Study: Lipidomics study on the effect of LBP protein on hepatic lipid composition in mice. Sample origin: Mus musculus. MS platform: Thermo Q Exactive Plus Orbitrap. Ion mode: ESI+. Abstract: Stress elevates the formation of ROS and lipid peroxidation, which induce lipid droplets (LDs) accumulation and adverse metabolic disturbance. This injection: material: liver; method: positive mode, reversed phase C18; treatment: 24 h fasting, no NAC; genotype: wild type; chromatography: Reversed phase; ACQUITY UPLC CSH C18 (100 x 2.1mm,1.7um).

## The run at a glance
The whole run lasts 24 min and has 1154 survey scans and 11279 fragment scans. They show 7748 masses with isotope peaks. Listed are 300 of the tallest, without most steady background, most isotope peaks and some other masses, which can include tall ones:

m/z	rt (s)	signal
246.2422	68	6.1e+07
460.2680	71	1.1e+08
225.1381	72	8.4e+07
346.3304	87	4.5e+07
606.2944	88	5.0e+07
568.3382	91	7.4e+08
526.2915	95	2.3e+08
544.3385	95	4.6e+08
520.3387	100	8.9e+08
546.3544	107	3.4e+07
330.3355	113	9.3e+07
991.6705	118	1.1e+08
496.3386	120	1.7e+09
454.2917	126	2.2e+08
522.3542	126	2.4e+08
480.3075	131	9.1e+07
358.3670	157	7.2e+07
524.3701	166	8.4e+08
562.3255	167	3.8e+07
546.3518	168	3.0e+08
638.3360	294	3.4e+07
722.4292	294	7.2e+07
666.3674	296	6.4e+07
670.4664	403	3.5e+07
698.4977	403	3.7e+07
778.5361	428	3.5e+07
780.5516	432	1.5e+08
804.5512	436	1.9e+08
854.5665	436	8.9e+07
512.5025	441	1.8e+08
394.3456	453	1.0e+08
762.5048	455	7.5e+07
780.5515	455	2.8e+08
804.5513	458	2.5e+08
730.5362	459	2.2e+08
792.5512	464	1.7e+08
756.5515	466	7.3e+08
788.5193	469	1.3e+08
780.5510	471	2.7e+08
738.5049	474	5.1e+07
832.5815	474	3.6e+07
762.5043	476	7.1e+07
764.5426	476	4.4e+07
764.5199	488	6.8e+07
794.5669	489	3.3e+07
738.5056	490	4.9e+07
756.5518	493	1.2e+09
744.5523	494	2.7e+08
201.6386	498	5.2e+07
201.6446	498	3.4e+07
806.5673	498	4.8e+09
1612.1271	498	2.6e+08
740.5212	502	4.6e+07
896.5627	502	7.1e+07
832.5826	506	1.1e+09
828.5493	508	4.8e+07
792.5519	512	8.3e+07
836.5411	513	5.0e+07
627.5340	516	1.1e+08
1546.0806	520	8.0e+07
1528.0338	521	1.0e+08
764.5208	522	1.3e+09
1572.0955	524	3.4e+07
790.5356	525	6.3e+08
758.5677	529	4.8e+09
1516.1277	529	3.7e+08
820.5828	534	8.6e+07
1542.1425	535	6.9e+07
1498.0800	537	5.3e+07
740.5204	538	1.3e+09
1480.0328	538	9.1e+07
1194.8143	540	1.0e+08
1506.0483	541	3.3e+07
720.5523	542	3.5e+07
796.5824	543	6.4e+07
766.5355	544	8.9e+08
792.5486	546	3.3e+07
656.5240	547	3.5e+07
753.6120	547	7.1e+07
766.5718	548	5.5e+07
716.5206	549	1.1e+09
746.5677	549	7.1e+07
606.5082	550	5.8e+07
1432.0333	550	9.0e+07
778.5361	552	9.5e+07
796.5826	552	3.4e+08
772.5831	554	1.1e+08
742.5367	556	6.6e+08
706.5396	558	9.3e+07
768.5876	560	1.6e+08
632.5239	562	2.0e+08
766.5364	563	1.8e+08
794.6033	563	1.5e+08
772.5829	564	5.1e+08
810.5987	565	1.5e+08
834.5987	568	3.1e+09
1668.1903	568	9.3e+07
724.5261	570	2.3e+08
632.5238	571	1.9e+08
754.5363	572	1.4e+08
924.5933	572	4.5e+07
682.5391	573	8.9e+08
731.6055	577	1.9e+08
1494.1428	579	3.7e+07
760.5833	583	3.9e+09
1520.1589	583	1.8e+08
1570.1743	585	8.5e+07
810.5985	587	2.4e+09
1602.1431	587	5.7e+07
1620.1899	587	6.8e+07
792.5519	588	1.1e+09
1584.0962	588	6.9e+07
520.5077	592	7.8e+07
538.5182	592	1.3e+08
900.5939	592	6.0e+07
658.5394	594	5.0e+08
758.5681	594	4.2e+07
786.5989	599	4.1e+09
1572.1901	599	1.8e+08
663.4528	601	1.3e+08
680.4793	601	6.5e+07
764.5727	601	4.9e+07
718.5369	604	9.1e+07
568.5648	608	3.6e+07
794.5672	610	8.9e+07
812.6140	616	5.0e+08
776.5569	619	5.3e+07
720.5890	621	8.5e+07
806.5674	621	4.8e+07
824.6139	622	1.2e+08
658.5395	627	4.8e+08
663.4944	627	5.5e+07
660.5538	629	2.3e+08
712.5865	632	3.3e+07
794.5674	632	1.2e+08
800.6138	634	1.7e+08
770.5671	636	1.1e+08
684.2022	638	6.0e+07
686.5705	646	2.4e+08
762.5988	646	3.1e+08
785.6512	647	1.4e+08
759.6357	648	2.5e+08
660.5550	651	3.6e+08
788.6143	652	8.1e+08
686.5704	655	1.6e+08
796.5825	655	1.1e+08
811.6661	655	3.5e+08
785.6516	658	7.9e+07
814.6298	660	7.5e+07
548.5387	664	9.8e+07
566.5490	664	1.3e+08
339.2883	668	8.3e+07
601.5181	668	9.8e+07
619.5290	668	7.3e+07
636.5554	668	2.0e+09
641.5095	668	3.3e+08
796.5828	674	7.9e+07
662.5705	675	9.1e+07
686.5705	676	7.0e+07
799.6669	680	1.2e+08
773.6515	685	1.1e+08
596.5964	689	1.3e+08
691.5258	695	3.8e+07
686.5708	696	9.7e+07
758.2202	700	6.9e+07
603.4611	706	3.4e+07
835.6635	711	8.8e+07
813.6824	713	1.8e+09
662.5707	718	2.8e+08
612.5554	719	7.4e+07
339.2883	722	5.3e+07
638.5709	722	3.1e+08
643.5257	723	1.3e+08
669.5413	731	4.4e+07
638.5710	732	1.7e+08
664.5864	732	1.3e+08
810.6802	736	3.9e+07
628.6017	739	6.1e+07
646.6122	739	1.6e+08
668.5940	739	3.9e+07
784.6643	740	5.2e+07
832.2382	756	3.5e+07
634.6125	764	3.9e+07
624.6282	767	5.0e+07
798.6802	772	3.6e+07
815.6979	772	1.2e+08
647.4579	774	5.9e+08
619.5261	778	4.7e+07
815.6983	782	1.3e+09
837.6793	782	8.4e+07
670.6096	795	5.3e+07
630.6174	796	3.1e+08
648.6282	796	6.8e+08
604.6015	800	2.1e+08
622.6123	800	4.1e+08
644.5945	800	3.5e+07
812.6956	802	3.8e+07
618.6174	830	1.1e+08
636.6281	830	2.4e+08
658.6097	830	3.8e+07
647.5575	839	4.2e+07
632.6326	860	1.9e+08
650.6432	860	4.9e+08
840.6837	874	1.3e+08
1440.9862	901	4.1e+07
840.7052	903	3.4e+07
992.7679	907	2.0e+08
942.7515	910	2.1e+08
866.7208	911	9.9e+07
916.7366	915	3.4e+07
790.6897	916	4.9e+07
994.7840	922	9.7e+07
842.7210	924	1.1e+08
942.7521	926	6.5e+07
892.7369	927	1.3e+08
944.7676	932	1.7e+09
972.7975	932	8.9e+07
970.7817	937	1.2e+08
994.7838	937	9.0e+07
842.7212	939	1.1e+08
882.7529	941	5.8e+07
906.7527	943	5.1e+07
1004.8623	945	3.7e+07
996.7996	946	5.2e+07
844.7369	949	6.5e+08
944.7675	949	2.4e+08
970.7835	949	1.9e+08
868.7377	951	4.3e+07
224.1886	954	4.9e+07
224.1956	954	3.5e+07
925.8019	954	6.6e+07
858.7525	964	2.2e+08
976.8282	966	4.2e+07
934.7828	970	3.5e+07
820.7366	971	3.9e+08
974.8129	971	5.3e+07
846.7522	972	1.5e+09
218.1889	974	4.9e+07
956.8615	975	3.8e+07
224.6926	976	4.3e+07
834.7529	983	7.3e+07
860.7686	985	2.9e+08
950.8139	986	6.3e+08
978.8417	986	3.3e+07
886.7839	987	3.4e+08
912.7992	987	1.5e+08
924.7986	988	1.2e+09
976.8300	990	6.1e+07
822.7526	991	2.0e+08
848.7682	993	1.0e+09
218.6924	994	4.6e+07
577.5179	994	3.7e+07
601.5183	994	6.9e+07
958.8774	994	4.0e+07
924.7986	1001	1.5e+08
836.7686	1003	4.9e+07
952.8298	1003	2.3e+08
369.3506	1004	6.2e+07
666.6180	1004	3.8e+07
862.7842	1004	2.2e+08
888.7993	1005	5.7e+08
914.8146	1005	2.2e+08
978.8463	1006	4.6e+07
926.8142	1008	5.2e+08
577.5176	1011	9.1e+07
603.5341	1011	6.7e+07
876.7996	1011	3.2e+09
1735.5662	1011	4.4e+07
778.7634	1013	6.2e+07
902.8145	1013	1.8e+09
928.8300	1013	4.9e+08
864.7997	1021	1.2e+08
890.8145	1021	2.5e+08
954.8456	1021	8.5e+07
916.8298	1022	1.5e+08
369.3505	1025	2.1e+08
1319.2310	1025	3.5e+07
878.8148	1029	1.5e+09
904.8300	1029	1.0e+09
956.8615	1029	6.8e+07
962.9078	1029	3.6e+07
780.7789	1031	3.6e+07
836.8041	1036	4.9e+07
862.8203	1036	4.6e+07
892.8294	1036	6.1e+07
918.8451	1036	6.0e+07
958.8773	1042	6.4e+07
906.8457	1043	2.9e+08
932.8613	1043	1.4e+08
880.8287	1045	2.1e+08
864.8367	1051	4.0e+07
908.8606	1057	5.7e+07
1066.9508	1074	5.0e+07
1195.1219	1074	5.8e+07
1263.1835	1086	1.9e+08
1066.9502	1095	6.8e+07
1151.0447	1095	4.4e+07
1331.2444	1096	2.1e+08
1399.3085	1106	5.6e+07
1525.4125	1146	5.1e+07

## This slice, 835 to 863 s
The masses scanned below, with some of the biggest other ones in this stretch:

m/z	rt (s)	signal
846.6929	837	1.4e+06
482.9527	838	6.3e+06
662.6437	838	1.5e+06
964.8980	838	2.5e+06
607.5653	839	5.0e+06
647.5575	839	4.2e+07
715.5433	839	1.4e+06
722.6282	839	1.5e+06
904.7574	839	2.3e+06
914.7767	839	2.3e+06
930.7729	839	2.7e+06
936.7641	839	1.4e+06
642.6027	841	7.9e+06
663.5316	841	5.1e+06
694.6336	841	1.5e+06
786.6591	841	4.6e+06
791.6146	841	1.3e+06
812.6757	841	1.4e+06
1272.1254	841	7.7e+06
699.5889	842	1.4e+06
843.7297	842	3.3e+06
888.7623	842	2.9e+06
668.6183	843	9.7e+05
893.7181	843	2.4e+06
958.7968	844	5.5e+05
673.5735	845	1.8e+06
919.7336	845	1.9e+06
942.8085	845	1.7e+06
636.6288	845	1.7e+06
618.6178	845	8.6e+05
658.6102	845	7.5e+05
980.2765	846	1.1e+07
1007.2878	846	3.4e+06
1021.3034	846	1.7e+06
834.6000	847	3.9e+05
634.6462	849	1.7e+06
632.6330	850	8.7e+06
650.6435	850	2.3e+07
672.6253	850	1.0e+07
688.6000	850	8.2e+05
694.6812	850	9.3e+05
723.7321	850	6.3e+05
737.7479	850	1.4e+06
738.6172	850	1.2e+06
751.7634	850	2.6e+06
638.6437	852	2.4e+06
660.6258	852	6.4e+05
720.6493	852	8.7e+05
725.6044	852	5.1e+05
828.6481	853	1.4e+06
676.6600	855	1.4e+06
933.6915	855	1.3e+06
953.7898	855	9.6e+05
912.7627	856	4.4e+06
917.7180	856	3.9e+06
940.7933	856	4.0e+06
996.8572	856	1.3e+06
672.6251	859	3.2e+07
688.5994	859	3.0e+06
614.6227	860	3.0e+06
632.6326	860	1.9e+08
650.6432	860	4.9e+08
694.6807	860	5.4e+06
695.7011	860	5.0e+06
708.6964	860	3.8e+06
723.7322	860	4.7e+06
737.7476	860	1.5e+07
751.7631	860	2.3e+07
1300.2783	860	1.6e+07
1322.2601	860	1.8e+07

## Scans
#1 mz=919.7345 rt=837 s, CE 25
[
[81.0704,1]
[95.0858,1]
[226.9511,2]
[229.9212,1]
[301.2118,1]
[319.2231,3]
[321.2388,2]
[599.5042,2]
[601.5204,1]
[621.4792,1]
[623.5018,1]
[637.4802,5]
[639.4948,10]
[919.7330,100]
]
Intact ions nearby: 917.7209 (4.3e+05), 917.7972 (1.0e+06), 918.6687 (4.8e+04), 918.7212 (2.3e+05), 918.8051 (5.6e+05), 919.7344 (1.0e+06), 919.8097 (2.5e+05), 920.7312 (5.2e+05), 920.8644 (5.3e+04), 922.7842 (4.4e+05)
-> Ion formula probably C57H100NaO7+.
Peak assignments:
81.0704 = C6H9+
95.0858 = C7H11+
601.5204 = C39H69O4+
637.4802 = C39H66NaO5+
639.4948 = C39H68NaO5+
919.7330 = precursor

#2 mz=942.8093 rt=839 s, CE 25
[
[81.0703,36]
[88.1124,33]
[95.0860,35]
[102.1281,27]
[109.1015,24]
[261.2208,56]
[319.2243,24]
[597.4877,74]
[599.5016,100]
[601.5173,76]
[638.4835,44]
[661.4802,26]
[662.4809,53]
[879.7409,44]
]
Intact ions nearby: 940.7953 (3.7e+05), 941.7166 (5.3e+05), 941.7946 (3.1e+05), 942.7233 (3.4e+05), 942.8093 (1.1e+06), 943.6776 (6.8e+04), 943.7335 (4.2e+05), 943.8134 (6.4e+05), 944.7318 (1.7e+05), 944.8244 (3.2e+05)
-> Ion formula probably C59H108NO7+. This scan alone may not settle the call. Estimated probability 0.81.
Peak assignments:
81.0703 = C6H9+
95.0860 = C7H11+
109.1015 = C8H13+
261.2208 = C18H29O+
597.4877 = C39H65O4+
599.5016 = C39H67O4+
601.5173 = C39H69O4+
879.7409 = C57H99O6+

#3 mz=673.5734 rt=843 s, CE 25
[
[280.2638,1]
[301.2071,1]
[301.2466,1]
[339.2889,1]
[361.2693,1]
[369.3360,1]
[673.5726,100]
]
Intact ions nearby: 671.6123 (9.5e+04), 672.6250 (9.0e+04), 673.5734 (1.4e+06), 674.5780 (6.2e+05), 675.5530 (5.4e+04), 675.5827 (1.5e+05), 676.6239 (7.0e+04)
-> Ion formula C41H78NaO5+; adduct and structure open. Another ion of the same compound would help confirm this.

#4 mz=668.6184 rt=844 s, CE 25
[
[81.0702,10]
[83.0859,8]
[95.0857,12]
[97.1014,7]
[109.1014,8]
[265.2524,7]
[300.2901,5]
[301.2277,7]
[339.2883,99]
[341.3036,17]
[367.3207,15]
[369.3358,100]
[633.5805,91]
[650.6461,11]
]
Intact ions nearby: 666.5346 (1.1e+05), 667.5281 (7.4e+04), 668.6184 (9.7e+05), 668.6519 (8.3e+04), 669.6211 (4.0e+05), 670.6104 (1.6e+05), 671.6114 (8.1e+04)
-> DG 18:1_20:0, C41H78O5, [M+NH4]+; diacylglycerol by its class-specific fragments. Chain lengths come from the fragments; sn-positions and double-bond positions are open.
Peak assignments:
81.0702 = C6H9+
83.0859 = C6H11+
95.0857 = C7H11+
97.1014 = C7H13+
109.1014 = C8H13+
265.2524 = C18H33O+
300.2901 = C18H38NO2+
339.2883 = C21H39O3+
367.3207 = C23H43O3+
369.3358 = C23H45O3+
633.5805 = C41H77O4+

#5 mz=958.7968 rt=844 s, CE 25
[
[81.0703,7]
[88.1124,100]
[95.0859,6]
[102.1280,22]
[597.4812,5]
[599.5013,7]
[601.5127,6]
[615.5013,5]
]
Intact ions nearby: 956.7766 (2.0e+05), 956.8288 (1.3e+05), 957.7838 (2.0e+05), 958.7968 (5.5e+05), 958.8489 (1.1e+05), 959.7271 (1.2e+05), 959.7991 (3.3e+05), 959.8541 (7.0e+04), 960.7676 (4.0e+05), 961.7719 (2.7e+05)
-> Low-mass fragments fit 102.1280 C6H16N+, 95.0859 C7H11+, 88.1124 C5H14N+, 81.0703 C6H9+. Formula: undetermined. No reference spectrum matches.

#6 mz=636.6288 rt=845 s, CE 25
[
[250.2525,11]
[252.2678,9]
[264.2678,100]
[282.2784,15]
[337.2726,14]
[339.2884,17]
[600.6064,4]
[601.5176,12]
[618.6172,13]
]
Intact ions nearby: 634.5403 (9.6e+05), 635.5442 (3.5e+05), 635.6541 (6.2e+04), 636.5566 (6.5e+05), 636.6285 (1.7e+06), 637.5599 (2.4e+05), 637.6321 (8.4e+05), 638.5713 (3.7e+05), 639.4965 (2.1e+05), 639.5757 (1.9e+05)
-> Cer 18:1;O2/23:0, C41H81NO3, [M+H]+; ceramide by its class-specific fragments. Double-bond positions are not determined.
Peak assignments:
250.2525 = C17H32N+
252.2678 = C17H34N+
264.2678 = C18H34N+
282.2784 = C18H36NO+
337.2726 = C21H37O3+
339.2884 = C21H39O3+
600.6064 = C41H78NO+
618.6172 = C41H80NO2+

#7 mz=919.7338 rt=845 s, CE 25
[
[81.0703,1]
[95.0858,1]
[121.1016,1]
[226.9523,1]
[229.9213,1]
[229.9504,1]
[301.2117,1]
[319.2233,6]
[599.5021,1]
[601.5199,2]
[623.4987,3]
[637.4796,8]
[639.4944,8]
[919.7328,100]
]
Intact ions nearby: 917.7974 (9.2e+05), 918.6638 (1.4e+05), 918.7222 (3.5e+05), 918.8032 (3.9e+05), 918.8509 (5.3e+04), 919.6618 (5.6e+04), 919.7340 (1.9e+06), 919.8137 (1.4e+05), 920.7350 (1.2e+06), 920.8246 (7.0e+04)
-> Ion formula probably C57H100NaO7+.
Peak assignments:
81.0703 = C6H9+
95.0858 = C7H11+
121.1016 = C9H13+
637.4796 = C39H66NaO5+
639.4944 = C39H68NaO5+
919.7328 = precursor

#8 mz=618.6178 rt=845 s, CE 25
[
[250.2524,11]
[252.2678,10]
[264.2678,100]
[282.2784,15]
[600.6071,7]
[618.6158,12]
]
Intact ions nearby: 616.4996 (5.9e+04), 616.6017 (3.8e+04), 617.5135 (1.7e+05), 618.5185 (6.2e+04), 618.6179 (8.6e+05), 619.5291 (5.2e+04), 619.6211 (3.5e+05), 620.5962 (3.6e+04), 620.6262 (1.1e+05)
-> Level 3: Cer 18:1;O2/23:0 | C41H81NO3 | [M+H-H2O]+.
Peak assignments:
250.2524 = C17H32N+
264.2678 = C18H34N+
282.2784 = C18H36NO+
600.6071 = C41H78NO+
618.6158 = precursor

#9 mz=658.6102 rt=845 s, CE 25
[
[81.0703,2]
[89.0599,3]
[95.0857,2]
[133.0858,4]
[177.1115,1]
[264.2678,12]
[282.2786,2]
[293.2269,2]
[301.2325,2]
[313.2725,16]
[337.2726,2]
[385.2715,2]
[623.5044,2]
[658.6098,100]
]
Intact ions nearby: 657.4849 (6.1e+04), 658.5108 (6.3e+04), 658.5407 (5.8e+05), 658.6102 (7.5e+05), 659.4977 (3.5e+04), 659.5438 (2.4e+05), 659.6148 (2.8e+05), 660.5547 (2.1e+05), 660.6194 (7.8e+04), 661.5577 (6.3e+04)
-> Ion formula C41H81NNaO3+; adduct and structure open. Estimated probability 0.94. Class: Sphingolipids. Another ion of the same compound would help confirm this.
Peak assignments:
81.0703 = C6H9+
95.0857 = C7H11+
282.2786 = C18H36NO+
337.2726 = C19H38NaO3+
658.6098 = precursor

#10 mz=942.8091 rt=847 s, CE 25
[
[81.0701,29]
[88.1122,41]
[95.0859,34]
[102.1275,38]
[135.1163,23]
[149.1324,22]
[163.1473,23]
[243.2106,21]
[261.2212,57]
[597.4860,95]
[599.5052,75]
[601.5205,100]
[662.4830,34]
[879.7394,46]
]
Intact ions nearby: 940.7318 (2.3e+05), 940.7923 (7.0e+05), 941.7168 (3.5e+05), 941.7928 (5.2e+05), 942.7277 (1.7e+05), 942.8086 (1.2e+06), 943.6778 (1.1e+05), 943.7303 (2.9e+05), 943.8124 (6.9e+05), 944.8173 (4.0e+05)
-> Ion formula probably C59H108NO7+. This scan alone may not settle the call. Estimated probability 0.81.
Peak assignments:
81.0701 = C6H9+
95.0859 = C7H11+
135.1163 = C10H15+
149.1324 = C11H17+
243.2106 = C18H27+
261.2212 = C18H29O+
597.4860 = C39H65O4+
599.5052 = C39H67O4+
601.5205 = C39H69O4+

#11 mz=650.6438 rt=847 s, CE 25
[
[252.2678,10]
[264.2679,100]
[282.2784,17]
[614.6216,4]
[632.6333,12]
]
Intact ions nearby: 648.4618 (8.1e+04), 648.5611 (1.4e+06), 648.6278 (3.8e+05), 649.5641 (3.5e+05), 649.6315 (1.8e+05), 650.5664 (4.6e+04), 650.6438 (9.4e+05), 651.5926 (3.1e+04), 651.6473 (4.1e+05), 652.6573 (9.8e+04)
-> Level 3: Cer 18:1;O2/24:0 | C42H83NO3 | [M+H]+.
Peak assignments:
252.2678 = C17H34N+
264.2679 = C18H34N+
282.2784 = C18H36NO+
614.6216 = C42H80NO+
632.6333 = C42H82NO2+

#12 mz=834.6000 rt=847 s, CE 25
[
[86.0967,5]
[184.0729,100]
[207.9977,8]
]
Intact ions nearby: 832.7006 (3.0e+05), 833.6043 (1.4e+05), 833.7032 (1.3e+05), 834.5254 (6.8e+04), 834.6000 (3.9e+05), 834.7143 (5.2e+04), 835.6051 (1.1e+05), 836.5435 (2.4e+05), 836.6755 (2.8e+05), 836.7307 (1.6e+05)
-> PC 40:6, C48H84NO8P, [M+H]+; phosphatidylcholine by its class-specific fragments. Only the total of carbons and double bonds is known.
Peak assignments:
86.0967 = C5H12N+
184.0729 = C5H15NO4P+

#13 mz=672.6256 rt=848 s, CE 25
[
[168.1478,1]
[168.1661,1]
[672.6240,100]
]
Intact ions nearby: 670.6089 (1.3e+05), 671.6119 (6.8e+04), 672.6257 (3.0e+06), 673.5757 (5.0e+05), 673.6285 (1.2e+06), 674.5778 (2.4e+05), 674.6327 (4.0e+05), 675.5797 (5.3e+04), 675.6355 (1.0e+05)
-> Appears at about the same time as scan 11, and together they fit one molecule, C42H83NO3, as [M+H]+ there and [M+Na]+ here. That would make the ion C42H83NNaO3+.

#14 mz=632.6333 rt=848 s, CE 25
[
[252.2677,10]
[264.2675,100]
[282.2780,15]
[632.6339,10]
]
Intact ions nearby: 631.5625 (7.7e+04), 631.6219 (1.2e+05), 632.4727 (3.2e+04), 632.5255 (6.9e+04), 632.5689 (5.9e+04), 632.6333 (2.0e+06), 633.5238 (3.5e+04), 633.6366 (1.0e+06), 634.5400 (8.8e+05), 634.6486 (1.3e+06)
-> Comes out with scan 11, and together they fit one molecule, C42H83NO3, as [M+H]+ there and [M+H-H2O]+ here. The ion is then C42H82NO2+.

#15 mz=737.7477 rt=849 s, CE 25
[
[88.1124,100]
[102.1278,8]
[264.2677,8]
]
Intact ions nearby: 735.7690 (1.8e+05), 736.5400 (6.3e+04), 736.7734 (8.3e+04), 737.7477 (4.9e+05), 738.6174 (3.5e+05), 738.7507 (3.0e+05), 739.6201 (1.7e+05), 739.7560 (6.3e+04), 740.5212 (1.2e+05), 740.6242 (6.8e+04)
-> Tentative formulas, best first: C47H97N2O3+ 0.56. If right, neutral C47H96N2O3, [M+H]+. If C47H97N2O3+: assigned ions: 102.1278 C6H16N+, 88.1124 C5H14N+. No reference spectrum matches.

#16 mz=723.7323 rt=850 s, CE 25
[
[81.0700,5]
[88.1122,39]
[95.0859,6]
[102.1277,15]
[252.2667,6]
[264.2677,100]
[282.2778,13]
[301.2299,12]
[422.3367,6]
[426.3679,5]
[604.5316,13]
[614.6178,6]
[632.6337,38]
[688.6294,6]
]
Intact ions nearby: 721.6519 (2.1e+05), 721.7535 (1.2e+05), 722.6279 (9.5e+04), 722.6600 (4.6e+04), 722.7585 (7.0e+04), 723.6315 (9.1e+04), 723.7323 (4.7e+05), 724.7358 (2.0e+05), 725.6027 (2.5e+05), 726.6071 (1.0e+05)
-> Ion formula probably C46H95N2O3+.

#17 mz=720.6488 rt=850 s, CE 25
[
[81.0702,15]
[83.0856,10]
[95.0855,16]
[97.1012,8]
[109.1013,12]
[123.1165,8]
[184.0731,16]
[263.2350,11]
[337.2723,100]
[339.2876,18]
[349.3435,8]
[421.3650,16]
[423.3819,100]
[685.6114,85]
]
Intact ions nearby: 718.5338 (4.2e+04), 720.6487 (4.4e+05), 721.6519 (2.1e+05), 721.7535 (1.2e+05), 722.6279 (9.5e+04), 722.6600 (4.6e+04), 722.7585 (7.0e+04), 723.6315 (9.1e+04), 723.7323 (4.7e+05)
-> Lipid: DG 18:2_24:1 (C45H82O5, [M+NH4]+).
Peak assignments:
81.0702 = C6H9+
83.0856 = C6H11+
95.0855 = C7H11+
97.1012 = C7H13+
109.1013 = C8H13+
123.1165 = C9H15+
685.6114 = C45H81O4+

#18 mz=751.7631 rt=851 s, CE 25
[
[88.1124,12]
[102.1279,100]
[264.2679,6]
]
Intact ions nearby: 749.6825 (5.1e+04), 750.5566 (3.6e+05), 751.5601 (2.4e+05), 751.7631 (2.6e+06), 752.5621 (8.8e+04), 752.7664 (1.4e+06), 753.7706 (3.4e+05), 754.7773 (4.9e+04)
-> Low-mass fragments fit 102.1279 C6H16N+, 88.1124 C5H14N+. Tentative formulas, best first: C48H99N2O3+ 0.47. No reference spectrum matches.

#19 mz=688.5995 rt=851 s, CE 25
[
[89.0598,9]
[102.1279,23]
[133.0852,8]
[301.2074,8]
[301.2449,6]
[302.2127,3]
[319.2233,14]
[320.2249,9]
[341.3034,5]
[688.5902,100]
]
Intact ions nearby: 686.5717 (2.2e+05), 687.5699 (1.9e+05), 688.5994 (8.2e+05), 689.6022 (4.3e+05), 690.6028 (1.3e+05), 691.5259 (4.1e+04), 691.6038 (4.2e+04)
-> Elutes with scan 11, and together they fit one molecule, C42H83NO3, as [M+H]+ there and [M+K]+ here. From this scan alone: Low-mass fragments fit 102.1279 C6H16N+, 89.0598 C4H9O2+. Possible markers: 89.0598 (polyethylene glycol unit). Formula: undetermined. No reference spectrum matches.

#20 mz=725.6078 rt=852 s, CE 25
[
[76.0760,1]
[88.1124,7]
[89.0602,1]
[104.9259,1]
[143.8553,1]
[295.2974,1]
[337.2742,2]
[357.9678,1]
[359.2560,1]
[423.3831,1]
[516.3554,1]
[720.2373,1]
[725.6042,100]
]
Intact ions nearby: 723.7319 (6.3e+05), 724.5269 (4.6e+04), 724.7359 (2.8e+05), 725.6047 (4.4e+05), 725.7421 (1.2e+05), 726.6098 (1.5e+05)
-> Appears at about the same time as scan 17, and together they fit one molecule, C45H82O5, as [M+NH4]+ there and [M+Na]+ here. So this ion is probably C45H82NaO5+.

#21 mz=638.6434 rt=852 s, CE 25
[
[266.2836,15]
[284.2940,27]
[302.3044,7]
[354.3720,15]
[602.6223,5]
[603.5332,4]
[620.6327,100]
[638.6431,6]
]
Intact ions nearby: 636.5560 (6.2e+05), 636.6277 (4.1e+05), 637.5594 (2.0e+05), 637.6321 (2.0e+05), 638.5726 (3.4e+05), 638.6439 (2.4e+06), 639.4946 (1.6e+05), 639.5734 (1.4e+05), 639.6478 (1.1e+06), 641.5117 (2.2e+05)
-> C41H84NO3+; most likely C41H83NO3 as [M+H]+. No structure assigned. Estimated probability 1.00. Class: Sphingolipids.
Peak assignments:
266.2836 = C18H36N+
284.2940 = C18H38NO+
354.3720 = C23H48NO+
602.6223 = C41H80NO+
620.6327 = C41H82NO2+
638.6431 = precursor

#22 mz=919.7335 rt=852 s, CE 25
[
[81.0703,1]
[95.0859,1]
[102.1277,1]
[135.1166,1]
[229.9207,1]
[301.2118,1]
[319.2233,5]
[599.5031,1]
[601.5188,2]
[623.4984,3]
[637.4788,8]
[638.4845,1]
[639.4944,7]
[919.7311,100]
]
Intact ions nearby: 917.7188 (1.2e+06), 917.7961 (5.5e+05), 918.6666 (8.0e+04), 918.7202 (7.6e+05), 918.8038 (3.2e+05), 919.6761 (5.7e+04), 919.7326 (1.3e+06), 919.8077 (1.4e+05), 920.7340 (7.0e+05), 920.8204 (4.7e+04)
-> Low-mass fragments fit 135.1166 C10H15+, 102.1277 C6H16N+, 95.0859 C7H11+, 81.0703 C6H9+. Formula: undetermined. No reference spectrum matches.

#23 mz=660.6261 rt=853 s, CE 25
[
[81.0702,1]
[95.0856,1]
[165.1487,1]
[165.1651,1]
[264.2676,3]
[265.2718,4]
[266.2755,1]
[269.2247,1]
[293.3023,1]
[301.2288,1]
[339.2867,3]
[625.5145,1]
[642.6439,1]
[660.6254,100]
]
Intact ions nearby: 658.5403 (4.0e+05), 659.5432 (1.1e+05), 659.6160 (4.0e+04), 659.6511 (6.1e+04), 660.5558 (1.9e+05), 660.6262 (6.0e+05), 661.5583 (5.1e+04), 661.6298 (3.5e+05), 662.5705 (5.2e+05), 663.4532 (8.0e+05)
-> Elutes with scan 21, and the two masses fit one molecule, C41H83NO3, as [M+H]+ there and [M+Na]+ here. So this ion is probably C41H83NNaO3+.

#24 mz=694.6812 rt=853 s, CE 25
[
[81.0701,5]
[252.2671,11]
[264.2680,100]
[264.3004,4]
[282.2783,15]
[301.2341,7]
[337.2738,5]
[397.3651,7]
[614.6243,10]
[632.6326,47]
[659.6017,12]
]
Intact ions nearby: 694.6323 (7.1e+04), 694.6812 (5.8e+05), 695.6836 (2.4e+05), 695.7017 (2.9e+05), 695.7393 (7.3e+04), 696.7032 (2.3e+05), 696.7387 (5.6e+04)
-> Tentative formulas, best first: C43H88N3O3+ 0.49. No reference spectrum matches.

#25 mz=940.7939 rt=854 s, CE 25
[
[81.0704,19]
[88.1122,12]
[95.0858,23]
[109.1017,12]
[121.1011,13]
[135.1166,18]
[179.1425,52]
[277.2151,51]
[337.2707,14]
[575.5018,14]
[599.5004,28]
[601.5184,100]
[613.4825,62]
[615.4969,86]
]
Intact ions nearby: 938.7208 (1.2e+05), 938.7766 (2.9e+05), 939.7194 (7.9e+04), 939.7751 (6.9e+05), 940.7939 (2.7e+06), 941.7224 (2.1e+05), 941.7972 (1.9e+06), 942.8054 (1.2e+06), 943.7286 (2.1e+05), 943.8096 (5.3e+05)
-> Ion formula probably C59H106NO7+. Estimated probability 0.55.
Peak assignments:
81.0704 = C6H9+
95.0858 = C7H11+
109.1017 = C8H13+
121.1011 = C9H13+
135.1166 = C10H15+
179.1425 = C12H19O+
575.5018 = C37H67O4+
601.5184 = C39H69O4+
613.4825 = C39H65O5+
615.4969 = C39H67O5+

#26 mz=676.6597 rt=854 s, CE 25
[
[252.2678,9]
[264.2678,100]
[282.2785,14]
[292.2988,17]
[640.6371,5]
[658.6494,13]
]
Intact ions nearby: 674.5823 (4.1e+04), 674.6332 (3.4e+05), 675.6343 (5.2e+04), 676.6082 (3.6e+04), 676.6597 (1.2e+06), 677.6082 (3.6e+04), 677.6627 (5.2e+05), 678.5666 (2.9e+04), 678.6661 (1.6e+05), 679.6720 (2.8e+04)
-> [M+H]+ of Cer 18:1;O2/26:1, C44H85NO3 (rule-based lipid annotation). Double-bond positions are not determined.
Peak assignments:
264.2678 = C18H34N+
282.2785 = C18H36NO+
640.6371 = C44H82NO+
658.6494 = C44H84NO2+

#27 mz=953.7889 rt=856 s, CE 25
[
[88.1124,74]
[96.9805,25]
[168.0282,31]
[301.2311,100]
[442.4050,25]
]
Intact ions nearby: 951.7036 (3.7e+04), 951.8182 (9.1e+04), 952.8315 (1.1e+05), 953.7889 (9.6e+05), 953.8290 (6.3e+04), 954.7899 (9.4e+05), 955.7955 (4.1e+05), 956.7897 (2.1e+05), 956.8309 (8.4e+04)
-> Ion formula probably C59H105N2O7+. Another ion of the same compound would help confirm this.

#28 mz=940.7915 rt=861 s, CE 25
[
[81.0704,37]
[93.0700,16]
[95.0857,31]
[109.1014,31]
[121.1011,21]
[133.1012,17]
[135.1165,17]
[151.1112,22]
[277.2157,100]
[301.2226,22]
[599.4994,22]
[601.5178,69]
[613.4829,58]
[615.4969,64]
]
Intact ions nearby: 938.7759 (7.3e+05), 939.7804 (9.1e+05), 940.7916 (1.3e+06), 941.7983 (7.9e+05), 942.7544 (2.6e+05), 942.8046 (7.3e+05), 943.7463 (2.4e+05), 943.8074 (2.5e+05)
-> Ion formula probably C59H106NO7+.
Peak assignments:
81.0704 = C6H9+
93.0700 = C7H9+
95.0857 = C7H11+
109.1014 = C8H13+
121.1011 = C9H13+
133.1012 = C10H13+
135.1165 = C10H15+
151.1112 = C10H15O+
277.2157 = C18H29O2+
601.5178 = C39H69O4+
613.4829 = C39H65O5+
615.4969 = C39H67O5+

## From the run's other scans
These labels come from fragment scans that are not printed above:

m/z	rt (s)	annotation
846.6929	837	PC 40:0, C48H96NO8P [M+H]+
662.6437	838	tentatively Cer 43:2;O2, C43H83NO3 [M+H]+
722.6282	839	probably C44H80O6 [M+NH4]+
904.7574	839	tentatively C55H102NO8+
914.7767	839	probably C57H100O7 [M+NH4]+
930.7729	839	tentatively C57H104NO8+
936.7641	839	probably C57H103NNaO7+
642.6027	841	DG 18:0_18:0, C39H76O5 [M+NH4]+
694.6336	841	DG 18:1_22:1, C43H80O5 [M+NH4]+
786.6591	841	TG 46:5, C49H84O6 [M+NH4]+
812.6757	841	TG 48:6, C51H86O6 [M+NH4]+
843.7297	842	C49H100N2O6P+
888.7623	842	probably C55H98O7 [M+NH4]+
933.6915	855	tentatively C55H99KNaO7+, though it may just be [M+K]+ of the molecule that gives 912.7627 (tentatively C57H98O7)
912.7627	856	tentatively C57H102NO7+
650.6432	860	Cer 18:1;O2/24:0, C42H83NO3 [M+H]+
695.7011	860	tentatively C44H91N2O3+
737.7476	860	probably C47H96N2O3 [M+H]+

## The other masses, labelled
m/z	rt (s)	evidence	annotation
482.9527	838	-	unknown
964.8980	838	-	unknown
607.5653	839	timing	probably [M+H-H2O]+ of the molecule that gives 642.6027 (DG 18:0_18:0)
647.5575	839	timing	probably [M+Na]+ of the molecule that gives 642.6027 (DG 18:0_18:0)
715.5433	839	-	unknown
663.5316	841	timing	probably [M+K]+ of the molecule that gives 642.6027 (DG 18:0_18:0)
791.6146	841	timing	probably [M+Na]+ of the molecule that gives 786.6591 (TG 46:5)
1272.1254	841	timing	probably [2M+Na]+ of the molecule that gives 642.6027 (DG 18:0_18:0)
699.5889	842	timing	probably [M+Na]+ of the molecule that gives 694.6336 (DG 18:1_22:1)
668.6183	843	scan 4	DG 18:1_20:0, C41H78O5 [M+NH4]+
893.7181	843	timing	probably [M+Na]+ of the molecule that gives 888.7623 (C55H98O7)
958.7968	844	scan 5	unknown
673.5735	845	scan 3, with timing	probably [M+Na]+ of the molecule that gives 668.6183 (DG 18:1_20:0)
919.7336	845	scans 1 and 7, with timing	probably [M+Na]+ of the molecule that gives 914.7767 (C57H100O7)
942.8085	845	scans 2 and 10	tentatively C59H108NO7+
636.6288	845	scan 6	Cer 18:1;O2/23:0, C41H81NO3 [M+H]+
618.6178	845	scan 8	Cer 18:1;O2/23:0, C41H81NO3 [M+H-H2O]+
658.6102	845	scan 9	probably C41H81NNaO3+
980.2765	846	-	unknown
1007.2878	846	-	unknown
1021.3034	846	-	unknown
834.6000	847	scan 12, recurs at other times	PC 40:6, C48H84NO8P [M+H]+ (perhaps background, or a peak's tail)
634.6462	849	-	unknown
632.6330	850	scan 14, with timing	probably [M+H-H2O]+ of the molecule that gives 650.6435 (Cer 18:1;O2/24:0)
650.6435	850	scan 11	Cer 18:1;O2/24:0, C42H83NO3 [M+H]+
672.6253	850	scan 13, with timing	probably [M+Na]+ of the molecule that gives 650.6435 (Cer 18:1;O2/24:0)
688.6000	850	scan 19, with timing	probably [M+K]+ of the molecule that gives 650.6435 (Cer 18:1;O2/24:0)
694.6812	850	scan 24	unknown
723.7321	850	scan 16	tentatively C46H95N2O3+
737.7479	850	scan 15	unknown
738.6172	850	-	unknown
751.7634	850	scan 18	unknown
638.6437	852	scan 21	probably C41H83NO3 [M+H]+
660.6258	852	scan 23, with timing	probably [M+Na]+ of the molecule that gives 638.6437 (C41H83NO3)
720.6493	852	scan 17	DG 18:2_24:1, C45H82O5 [M+NH4]+
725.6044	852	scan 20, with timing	probably [M+Na]+ of the molecule that gives 720.6493 (DG 18:2_24:1)
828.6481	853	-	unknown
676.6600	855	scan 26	Cer 18:1;O2/26:1, C44H85NO3 [M+H]+
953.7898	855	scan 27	tentatively C59H105N2O7+
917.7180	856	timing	probably [M+Na]+ of the molecule that gives 912.7627 (tentatively C57H98O7)
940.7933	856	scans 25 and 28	tentatively C59H106NO7+
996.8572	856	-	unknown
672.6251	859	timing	probably [M+Na]+ of the molecule that gives 650.6432 (Cer 18:1;O2/24:0)
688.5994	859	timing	probably [M+K]+ of the molecule that gives 650.6432 (Cer 18:1;O2/24:0)
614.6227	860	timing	probably [M+H-2H2O]+ of the molecule that gives 650.6432 (Cer 18:1;O2/24:0)
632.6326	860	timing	probably [M+H-H2O]+ of the molecule that gives 650.6432 (Cer 18:1;O2/24:0)
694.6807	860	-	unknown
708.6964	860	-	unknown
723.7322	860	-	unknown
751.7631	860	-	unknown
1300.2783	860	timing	probably [2M+H]+ of the molecule that gives 650.6432 (Cer 18:1;O2/24:0)
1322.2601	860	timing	probably [2M+Na]+ of the molecule that gives 650.6432 (Cer 18:1;O2/24:0)

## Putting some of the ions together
- At 839 s, 2 masses probably come from one molecule, C57H100O7: 914.7767 [M+NH4]+ and 919.7336 [M+Na]+.
- At 841 s, 5 masses probably come from one molecule, DG 18:0_18:0 (C39H76O5): 642.6027 [M+NH4]+, 647.5575 [M+Na]+, 663.5316 [M+K]+, 607.5653 [M+H-H2O]+ and 1272.1254 [2M+Na]+.
- At 841 s, 2 masses probably come from one molecule, TG 46:5 (C49H84O6): 786.6591 [M+NH4]+ and 791.6146 [M+Na]+.
- At 841 s, 2 masses probably come from one molecule, DG 18:1_22:1 (C43H80O5): 694.6336 [M+NH4]+ and 699.5889 [M+Na]+.
- At 842 s, 2 masses probably come from one molecule, C55H98O7: 888.7623 [M+NH4]+ and 893.7181 [M+Na]+.
- At 843 s, 2 masses probably come from one molecule, DG 18:1_20:0 (C41H78O5): 668.6183 [M+NH4]+ and 673.5735 [M+Na]+.
- At 850 s, 4 masses probably come from one molecule, Cer 18:1;O2/24:0 (C42H83NO3): 650.6435 [M+H]+, 672.6253 [M+Na]+, 688.6000 [M+K]+ and 632.6330 [M+H-H2O]+.
- At 852 s, 2 masses probably come from one molecule, DG 18:2_24:1 (C45H82O5): 720.6493 [M+NH4]+ and 725.6044 [M+Na]+.
- At 852 s, 2 masses probably come from one molecule, C41H83NO3: 638.6437 [M+H]+ and 660.6258 [M+Na]+.
- At 856 s, 2 masses probably come from one molecule, C57H98O7: 912.7627 [M+NH4]+ and 917.7180 [M+Na]+.
- At 860 s, 7 masses probably come from one molecule, Cer 18:1;O2/24:0 (C42H83NO3): 650.6432 [M+H]+, 672.6251 [M+Na]+, 688.5994 [M+K]+, 632.6326 [M+H-H2O]+, 614.6227 [M+H-2H2O]+, 1300.2783 [2M+H]+ and 1322.2601 [2M+Na]+.